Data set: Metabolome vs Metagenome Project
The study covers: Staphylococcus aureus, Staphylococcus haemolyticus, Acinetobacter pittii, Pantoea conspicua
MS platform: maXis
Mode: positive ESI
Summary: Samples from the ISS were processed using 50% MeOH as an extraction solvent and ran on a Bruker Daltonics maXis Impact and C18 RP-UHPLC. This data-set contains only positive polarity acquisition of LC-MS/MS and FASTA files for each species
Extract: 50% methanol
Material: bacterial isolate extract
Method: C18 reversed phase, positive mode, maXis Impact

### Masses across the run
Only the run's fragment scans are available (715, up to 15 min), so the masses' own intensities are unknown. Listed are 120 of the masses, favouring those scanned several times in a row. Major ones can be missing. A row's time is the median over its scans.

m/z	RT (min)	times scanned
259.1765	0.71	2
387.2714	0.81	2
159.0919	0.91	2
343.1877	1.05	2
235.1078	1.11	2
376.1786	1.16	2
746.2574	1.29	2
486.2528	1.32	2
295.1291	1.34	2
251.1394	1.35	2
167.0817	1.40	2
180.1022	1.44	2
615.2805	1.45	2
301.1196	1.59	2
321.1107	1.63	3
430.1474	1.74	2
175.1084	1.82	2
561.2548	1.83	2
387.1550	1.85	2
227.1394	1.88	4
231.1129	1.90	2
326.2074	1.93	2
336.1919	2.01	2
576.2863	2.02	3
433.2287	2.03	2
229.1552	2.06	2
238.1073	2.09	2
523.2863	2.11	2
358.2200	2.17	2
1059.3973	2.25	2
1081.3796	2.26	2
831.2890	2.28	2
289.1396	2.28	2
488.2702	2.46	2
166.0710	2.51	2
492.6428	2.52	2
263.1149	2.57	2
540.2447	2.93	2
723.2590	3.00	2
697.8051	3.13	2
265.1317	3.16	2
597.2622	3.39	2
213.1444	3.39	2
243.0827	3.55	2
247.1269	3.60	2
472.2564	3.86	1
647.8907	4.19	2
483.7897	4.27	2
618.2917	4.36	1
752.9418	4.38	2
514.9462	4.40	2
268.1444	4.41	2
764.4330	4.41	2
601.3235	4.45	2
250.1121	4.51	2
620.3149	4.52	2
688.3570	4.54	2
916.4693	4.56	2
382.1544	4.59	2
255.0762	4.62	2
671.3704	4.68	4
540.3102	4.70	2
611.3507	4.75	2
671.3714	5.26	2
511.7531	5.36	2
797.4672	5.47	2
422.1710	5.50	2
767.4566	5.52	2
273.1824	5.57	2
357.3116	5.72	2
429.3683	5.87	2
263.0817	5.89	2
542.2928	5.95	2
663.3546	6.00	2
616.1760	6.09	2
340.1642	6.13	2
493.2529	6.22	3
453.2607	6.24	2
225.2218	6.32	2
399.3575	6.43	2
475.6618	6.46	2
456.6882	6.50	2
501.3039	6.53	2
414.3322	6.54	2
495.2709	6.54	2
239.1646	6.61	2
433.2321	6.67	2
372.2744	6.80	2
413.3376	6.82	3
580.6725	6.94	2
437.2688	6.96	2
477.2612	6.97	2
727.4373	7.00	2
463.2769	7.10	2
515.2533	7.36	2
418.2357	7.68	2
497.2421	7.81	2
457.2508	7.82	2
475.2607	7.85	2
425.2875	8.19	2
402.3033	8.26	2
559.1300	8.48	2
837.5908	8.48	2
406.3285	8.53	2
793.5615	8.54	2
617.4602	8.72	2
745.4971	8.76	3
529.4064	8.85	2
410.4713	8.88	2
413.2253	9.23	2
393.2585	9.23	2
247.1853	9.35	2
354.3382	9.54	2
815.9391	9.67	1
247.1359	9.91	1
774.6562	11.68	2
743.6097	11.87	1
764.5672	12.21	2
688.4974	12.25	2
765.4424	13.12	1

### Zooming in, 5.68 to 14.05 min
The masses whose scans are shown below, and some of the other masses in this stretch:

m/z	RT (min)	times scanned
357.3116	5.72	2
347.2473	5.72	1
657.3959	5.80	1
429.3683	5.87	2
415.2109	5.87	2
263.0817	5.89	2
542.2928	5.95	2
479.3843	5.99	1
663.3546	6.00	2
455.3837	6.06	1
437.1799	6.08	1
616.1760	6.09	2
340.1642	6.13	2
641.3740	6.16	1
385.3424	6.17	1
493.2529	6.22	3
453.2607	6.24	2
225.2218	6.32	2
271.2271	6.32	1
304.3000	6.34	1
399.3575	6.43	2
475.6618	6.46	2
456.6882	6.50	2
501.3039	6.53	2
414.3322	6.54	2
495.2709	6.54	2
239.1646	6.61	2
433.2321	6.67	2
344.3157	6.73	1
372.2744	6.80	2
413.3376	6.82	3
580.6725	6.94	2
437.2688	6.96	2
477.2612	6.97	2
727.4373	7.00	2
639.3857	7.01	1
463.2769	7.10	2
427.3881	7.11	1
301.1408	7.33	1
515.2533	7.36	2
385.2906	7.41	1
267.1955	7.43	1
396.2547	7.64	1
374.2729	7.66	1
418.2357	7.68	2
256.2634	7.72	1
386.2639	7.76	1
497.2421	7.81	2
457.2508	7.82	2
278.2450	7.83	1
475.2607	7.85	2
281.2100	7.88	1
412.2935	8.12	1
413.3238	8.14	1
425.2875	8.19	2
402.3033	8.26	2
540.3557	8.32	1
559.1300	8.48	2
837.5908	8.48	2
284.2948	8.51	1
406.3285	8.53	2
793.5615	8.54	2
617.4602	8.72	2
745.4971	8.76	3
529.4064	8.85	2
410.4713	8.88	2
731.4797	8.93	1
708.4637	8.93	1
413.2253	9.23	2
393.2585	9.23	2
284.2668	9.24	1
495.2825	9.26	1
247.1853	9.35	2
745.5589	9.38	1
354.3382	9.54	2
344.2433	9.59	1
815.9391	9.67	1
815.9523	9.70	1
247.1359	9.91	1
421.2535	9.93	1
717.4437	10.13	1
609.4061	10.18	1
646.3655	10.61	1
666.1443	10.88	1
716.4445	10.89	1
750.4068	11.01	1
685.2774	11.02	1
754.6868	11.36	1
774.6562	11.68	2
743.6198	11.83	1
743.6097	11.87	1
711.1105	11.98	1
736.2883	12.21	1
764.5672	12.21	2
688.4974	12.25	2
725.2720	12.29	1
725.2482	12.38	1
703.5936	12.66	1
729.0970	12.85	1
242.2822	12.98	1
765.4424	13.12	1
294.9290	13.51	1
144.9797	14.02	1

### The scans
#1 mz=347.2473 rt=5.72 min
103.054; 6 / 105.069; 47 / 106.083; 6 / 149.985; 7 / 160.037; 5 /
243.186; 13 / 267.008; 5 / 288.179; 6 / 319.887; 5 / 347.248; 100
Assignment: Fragments with one fitting formula: 105.069 C8H9+, 103.054 C8H7+. Formula candidates: C24H31N2+ 0.12. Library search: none.

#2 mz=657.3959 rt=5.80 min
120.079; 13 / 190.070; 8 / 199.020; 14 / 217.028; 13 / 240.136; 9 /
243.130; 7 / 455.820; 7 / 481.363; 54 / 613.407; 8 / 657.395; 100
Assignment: Losses from the precursor: CO2 to 613.407, C6H8O6 to 481.363. Formula: undetermined. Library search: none.

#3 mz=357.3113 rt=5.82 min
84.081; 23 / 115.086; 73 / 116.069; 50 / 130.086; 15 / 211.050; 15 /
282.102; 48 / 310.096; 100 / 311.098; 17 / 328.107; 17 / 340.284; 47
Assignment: The ion is C20H41N2O3+. Some main peaks are unassigned, so the spectrum may be mixed.

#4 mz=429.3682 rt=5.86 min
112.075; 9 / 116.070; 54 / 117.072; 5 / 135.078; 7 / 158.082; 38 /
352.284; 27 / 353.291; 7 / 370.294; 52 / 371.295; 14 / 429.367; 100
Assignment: Ion formula probably C24H49N2O4+. Class: Carboxylic acids and derivatives.
Assigned peaks:
- m/z 112.075 C6H10NO+
- m/z 116.070 C5H10NO2+
- m/z 352.284 C21H38NO3+
- m/z 370.294 C21H40NO4+ (loss of C3H9N)
- m/z 429.367 precursor

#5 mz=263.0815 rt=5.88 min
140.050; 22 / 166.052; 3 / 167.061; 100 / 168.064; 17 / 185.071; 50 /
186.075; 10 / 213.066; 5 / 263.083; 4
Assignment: Tentatively furan-2-yl(9H-pyrido[3,4-b]indol-1-yl)methanone, O=C(c1ccco1)c1nccc2c1[nH]c1ccccc12 (C16H10N2O2, [M+H]+).
Candidates for C16H10N2O2 [M+H]+, with the chance of each:
- furan-2-yl(9H-pyrido[3,4-b]indol-1-yl)methanone, O=C(c1ccco1)c1nccc2c1[nH]c1ccccc12 (66%)
- furan-2-yl(pyrrolo[1,2-a]quinoxalin-4-yl)methanone, O=C(c1ccco1)c1nc2ccccc2n2cccc12 (3%)
- something else (31%)
Assigned peaks:
- m/z 140.050 C10H6N+
- m/z 167.061 C11H7N2+ (loss of C5H4O2)
- m/z 213.066 C12H9N2O2+ (loss of C4H2)
- m/z 263.083 precursor

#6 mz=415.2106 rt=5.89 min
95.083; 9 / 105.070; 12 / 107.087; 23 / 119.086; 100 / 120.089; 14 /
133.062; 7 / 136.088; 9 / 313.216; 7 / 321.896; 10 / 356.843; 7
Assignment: Likely formula C24H30O6 ([M+H]+, ion C24H31O6+). A better scan would help confirm this.
Assigned peaks:
- m/z 105.070 C8H9+
- m/z 119.086 C9H11+
- m/z 313.216 C21H29O2+

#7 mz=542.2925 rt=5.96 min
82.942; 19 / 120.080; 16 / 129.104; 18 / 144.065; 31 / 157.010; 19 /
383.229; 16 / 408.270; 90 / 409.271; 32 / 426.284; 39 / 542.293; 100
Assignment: Likely formula C25H45NO10 ([M+Na]+, ion C25H45NNaO10+). Another ion of the same compound would help confirm this.
Assigned peaks:
- m/z 120.080 C8H10N+
- m/z 144.065 C6H10NO3+
- m/z 157.010 C4H6NaO5+
- m/z 383.229 C17H35O9+
- m/z 408.270 C21H39NNaO5+
- m/z 542.293 precursor

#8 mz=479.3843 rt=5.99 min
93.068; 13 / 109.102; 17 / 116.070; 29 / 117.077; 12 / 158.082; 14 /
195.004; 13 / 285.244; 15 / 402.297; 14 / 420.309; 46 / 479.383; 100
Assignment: Losses from the precursor: C3H9N to 420.309. Fragments with one fitting formula: 116.070 C5H10NO2+, 109.102 C8H13+. Formula candidates: C28H51N2O4+ 0.13. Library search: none.

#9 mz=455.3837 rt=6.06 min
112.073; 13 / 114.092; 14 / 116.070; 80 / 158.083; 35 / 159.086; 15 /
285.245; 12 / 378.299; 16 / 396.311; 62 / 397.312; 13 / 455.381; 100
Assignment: Ion formula probably C26H51N2O4+. A better scan would help confirm this.
Assigned peaks:
- m/z 114.092 C6H12NO+
- m/z 116.070 C5H10NO2+
- m/z 158.083 C10H10N2+•
- m/z 378.299 C23H40NO3+
- m/z 396.311 C23H42NO4+ (loss of C3H9N)
- m/z 455.381 precursor

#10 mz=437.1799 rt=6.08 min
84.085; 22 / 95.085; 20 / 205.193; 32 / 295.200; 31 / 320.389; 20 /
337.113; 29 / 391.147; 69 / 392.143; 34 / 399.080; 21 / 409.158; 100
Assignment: Fragments with one fitting formula: 95.085 C7H11+. Formula: undetermined. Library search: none.

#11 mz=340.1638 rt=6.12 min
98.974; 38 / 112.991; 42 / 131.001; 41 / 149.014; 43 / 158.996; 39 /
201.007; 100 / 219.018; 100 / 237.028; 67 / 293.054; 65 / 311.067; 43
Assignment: Probably not a sample metabolite as such: calcium adduct ion, CaC12H30NO7+.

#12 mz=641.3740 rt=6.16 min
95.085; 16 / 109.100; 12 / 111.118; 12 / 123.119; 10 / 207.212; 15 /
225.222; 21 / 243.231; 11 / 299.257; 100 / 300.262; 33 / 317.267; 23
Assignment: Ion formula probably C30H57O14+.
Assigned peaks:
- m/z 95.085 C7H11+
- m/z 207.212 C15H27+
- m/z 225.222 C15H29O+
- m/z 243.231 C15H31O2+
- m/z 299.257 C18H35O3+
- m/z 317.267 C18H37O4+

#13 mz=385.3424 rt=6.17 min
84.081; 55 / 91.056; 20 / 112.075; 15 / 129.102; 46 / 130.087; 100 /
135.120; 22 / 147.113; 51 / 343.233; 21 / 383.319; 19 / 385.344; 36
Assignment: [M+H]+ of C22H44N2O3; a weak lead is Lys-C16:0, CCCCCCCCCCCCCCCC(=O)NC(CCCCN)C(=O)O or something close to it.

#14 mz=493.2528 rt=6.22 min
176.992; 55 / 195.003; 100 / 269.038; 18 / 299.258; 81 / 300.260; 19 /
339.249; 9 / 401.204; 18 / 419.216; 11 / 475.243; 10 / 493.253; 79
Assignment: [M+Na]+ of LPG 15:0, C21H43O9P.
Assigned peaks:
- m/z 176.992 C3H7NaO5P+
- m/z 195.003 C3H9NaO6P+
- m/z 269.038 C6H15NaO8P+
- m/z 299.258 C18H35O3+
- m/z 339.249 C18H36NaO4+
- m/z 401.204 C18H35NaO6P+ (loss of C3H8O3)
- m/z 419.216 C18H37NaO7P+ (loss of C3H6O2)
- m/z 475.243 C21H41NaO8P+ (loss of H2O)
- m/z 493.253 precursor

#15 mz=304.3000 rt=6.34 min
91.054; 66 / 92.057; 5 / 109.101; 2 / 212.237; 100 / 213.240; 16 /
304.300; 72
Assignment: [M]+ of C21H38N: Benzododecinium, CCCCCCCCCCCC[N+](C)(C)Cc1ccccc1, or an isomer much like it. Class: Benzene and substituted derivatives.
Assigned peaks:
- m/z 91.054 C7H7+
- m/z 212.237 C14H30N+ (loss of C7H8)
- m/z 304.300 precursor

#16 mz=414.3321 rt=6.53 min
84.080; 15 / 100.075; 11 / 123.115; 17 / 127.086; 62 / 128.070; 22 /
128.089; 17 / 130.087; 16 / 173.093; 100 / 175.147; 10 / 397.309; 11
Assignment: The ion is C22H44N3O4+.
Assigned peaks:
- m/z 84.080 C5H10N+
- m/z 127.086 C6H11N2O+
- m/z 128.070 C6H10NO2+
- m/z 173.093 C7H13N2O3+

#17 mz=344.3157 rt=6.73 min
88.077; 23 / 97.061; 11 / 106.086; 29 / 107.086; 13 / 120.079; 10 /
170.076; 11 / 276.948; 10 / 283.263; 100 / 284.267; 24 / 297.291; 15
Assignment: The ion is C20H42NO3+. Class: Fatty Acyls.
Candidates for C20H41NO3 [M+H]+, with the chance of each:
- N,N-bis(2-hydroxyethyl)hexadecanamide, CCCCCCCCCCCCCCCC(=O)N(CCO)CCO (38%)
- 2-(2-aminoethoxy)ethyl hexadecanoate, CCCCCCCCCCCCCCCC(=O)OCCOCCN (6%)
- something else (56%)
Assigned peaks:
- m/z 106.086 C4H12NO2+
- m/z 283.263 C18H35O2+ (loss of C2H7NO)

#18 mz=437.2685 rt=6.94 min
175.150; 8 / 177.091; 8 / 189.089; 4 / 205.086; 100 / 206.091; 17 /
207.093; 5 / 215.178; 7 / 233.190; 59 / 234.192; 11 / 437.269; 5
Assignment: The ion is C28H37O4+.
Assigned peaks:
- m/z 177.091 C11H13O2+
- m/z 205.086 C12H13O3+
- m/z 215.178 C16H23+
- m/z 233.190 C16H25O+
- m/z 437.269 precursor

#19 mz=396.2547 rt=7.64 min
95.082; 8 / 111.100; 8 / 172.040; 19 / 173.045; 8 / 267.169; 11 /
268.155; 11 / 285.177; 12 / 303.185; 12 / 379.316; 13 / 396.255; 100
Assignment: Ion formula probably C25H34NO3+. A better scan would help confirm this.

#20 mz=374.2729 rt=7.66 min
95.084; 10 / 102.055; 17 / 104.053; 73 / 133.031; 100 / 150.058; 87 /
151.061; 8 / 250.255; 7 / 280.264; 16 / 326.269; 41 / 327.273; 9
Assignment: Likely formula C20H39NO3S ([M+H]+, ion C20H40NO3S+). Class: Carboxylic acids and derivatives.
Assigned peaks:
- m/z 95.084 C7H11+
- m/z 102.055 C4H8NO2+
- m/z 104.053 C4H10NS+
- m/z 133.031 C5H9O2S+
- m/z 150.058 C5H12NO2S+
- m/z 280.264 C18H34NO+ (loss of C2H6O2S)
- m/z 326.269 C19H36NO3+ (loss of CH4S)

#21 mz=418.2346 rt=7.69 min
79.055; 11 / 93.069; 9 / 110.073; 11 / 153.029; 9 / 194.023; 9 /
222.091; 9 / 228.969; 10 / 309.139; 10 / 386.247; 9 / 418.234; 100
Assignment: Appears at about the same time as scan 20, and together they fit one molecule, C20H39NO3S, as [M+H]+ there and [M+2Na-H]+ here. From this scan alone: Ion formula probably C25H33NNaO3+. Another ion of the same compound would help confirm this.

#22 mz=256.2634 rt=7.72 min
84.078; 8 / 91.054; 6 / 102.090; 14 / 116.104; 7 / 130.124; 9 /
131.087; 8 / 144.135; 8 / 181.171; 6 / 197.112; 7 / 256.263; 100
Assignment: Ion formula probably C16H34NO+.

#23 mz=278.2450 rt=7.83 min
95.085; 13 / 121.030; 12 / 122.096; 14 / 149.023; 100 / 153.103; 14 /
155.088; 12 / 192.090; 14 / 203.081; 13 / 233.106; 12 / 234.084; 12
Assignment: Ion formula probably C16H33NNaO+. Another ion of the same compound would help confirm this. Some main peaks are unassigned, so the spectrum may be mixed.

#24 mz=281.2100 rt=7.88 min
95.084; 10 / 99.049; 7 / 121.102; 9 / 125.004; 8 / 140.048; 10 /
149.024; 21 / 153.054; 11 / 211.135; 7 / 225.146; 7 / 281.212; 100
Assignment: The ion is C17H29O3+. A better scan would help confirm this.

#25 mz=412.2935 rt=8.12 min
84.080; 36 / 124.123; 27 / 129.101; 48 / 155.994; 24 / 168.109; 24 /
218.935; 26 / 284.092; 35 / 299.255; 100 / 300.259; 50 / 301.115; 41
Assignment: Fragments with one fitting formula: 84.080 C5H10N+. Commonly read as 84.080 (lysine or pipecolate immonium), though other structures fit. Formula: undetermined. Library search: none.

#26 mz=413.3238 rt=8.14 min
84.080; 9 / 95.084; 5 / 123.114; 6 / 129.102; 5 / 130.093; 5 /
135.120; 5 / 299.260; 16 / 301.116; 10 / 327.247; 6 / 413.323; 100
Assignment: Fragments with one fitting formula: 84.080 C5H10N+. Commonly read as 84.080 (lysine or pipecolate immonium), though other structures fit. Formula: undetermined. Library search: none.

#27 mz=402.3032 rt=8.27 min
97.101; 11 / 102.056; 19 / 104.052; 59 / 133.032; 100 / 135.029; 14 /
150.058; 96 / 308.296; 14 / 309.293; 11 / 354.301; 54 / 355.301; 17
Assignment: Likely formula C22H43NO3S ([M+H]+, ion C22H44NO3S+). Class: Carboxylic acids and derivatives.
Assigned peaks:
- m/z 97.101 C7H13+
- m/z 104.052 C4H10NS+
- m/z 133.032 C5H9O2S+
- m/z 150.058 C5H12NO2S+
- m/z 308.296 C20H38NO+ (loss of C2H6O2S)
- m/z 354.301 C21H40NO3+ (loss of CH4S)

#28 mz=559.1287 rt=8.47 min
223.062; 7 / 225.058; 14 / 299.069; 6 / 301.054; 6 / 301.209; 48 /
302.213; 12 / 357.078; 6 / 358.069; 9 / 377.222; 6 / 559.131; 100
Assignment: Formula: undetermined. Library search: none.

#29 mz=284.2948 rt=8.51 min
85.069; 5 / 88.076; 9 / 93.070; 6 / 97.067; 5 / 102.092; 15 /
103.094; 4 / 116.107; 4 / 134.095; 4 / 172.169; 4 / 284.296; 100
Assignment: The ion is C18H38NO+.

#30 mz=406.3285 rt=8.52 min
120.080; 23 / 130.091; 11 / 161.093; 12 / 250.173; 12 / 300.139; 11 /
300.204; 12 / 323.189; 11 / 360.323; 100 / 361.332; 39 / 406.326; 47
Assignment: Likely formula C23H45NO3 ([M+Na]+, ion C23H45NNaO3+). Another ion of the same compound would help confirm this.
Assigned peaks:
- m/z 120.080 C8H10N+
- m/z 161.093 C9H14NaO+
- m/z 360.323 C22H43NNaO+ (loss of CH2O2)
- m/z 406.326 precursor

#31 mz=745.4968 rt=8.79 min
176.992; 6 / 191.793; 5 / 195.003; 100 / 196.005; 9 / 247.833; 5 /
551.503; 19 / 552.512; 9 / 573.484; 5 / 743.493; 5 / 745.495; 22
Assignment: Ion formula probably C38H75NaO10P+.
Assigned peaks:
- m/z 176.992 C3H7NaO5P+
- m/z 195.003 C3H9NaO6P+
- m/z 745.495 precursor

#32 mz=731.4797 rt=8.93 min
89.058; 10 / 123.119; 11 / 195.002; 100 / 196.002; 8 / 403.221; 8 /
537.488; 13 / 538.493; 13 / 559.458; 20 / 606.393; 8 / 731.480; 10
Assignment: Ion formula probably C37H73NaO10P+.
Assigned peaks:
- m/z 195.002 C3H9NaO6P+
- m/z 403.221 C18H37NaO6P+
- m/z 731.480 precursor

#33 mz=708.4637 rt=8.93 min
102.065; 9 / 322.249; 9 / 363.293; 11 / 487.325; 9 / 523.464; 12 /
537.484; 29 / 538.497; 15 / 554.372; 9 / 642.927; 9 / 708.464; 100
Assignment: Fragments with one fitting formula: 102.065 C3H8N3O+. Formula: undetermined. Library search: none.

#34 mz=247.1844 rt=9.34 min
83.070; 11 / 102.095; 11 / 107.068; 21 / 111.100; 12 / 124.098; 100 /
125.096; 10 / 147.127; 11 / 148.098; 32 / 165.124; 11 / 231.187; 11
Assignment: Possibly a dimer of the ion at 124.098. Formula: undetermined. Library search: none.

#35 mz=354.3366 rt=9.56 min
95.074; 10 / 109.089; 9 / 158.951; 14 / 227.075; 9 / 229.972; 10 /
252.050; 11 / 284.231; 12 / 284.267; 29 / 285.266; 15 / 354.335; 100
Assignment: Ion formula probably C22H44NO2+.

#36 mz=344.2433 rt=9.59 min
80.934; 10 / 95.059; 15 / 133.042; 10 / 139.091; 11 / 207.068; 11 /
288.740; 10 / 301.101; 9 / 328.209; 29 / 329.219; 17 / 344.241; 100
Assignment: Fragments with one fitting formula: 95.059 C5H7N2+. Formula: undetermined. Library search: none.

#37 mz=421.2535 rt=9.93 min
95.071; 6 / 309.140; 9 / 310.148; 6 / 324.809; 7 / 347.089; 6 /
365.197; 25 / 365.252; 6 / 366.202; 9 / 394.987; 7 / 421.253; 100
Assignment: Formula: undetermined. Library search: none.

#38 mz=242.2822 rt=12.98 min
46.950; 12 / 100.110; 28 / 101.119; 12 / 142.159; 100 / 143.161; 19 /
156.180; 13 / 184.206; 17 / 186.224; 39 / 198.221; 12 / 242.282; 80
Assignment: Formula: undetermined. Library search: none.

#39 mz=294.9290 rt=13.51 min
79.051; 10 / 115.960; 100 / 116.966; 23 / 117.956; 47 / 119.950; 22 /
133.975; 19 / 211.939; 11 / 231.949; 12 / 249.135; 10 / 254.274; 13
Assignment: Reads as inorganic or metal-containing ion.

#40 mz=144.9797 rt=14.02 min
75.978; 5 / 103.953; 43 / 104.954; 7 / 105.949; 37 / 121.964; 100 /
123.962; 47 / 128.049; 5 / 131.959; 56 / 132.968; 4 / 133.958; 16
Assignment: Reads as inorganic or metal-containing ion.

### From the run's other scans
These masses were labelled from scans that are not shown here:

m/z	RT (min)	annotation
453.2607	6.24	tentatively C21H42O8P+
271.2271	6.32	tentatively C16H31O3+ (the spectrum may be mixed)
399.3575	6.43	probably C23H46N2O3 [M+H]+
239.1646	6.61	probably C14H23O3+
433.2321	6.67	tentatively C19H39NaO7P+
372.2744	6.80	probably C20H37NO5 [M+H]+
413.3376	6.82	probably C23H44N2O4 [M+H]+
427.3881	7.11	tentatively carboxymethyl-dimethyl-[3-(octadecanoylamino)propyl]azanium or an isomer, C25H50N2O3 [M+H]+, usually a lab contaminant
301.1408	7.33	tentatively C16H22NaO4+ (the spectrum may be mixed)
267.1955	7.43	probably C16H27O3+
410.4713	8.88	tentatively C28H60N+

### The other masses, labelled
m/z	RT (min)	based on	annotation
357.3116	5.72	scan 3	probably C20H41N2O3+ (the spectrum may be mixed)
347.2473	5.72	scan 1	unknown
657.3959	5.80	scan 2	unknown
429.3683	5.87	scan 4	tentatively C24H49N2O4+
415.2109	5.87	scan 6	probably C24H30O6 [M+H]+
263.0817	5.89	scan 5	tentatively furan-2-yl(9H-pyrido[3,4-b]indol-1-yl)methanone, C16H10N2O2 [M+H]+
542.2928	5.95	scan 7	probably C25H45NO10 [M+Na]+
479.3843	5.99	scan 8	unknown
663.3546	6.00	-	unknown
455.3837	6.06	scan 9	tentatively C26H51N2O4+
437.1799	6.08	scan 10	unknown
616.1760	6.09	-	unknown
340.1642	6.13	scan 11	probably a calcium adduct ion
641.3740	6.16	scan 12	tentatively C30H57O14+
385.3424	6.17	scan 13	tentatively Lys-C16:0 or an isomer, C22H44N2O3 [M+H]+
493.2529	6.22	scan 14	LPG 15:0, C21H43O9P [M+Na]+
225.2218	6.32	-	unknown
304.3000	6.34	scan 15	Benzododecinium or an isomer, C21H38N [M]+, usually a lab contaminant
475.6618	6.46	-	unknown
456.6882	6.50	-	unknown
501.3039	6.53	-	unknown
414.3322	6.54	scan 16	C22H44N3O4+
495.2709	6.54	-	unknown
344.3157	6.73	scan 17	C20H42NO3+
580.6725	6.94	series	probably an ethoxylated polymer, one of a series 44.026 Da apart in neutral mass
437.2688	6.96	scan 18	C28H37O4+
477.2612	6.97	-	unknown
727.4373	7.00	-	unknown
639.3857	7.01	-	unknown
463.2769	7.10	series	probably an ethoxylated polymer, one of a series 44.026 Da apart in neutral mass
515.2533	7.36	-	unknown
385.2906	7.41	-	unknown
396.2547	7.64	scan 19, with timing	tentatively C25H34NO3+, though it may just be [M+Na]+ of the molecule that gives 374.2729 (C20H39NO3S)
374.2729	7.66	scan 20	probably C20H39NO3S [M+H]+
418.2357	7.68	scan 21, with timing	tentatively C25H33NNaO3+, though it may just be [M+2Na-H]+ of the molecule that gives 374.2729 (C20H39NO3S)
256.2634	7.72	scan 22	tentatively C16H34NO+
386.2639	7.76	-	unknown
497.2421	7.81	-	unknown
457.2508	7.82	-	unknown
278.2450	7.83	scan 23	tentatively C16H33NNaO+ (the spectrum may be mixed)
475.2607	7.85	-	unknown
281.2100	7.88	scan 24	probably C17H29O3+
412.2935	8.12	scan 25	unknown
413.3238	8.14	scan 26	unknown
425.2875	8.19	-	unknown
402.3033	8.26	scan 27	probably C22H43NO3S [M+H]+
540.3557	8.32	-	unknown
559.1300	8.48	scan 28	unknown
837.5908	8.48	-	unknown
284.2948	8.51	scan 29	probably C18H38NO+
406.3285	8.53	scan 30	probably C23H45NO3 [M+Na]+
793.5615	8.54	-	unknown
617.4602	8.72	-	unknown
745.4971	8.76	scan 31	tentatively C38H75NaO10P+
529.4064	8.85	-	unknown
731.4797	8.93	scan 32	tentatively C37H73NaO10P+
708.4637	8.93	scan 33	unknown
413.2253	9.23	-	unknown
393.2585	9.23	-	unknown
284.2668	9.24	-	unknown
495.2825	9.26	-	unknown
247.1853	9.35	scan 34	unknown
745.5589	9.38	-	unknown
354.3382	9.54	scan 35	tentatively C22H44NO2+
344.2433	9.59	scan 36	unknown
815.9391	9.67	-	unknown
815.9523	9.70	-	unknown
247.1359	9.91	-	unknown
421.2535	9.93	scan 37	unknown
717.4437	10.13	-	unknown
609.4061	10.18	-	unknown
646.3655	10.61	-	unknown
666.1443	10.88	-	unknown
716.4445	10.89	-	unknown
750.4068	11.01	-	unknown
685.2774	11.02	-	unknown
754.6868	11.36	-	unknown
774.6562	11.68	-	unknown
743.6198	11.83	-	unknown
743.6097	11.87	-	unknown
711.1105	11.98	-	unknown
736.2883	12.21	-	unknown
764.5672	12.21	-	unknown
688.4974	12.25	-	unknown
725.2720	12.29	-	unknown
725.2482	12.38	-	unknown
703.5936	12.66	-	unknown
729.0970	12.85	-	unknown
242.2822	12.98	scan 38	unknown
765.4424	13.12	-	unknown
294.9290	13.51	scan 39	probably an inorganic or metal-containing ion
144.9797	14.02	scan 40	probably an inorganic or metal-containing ion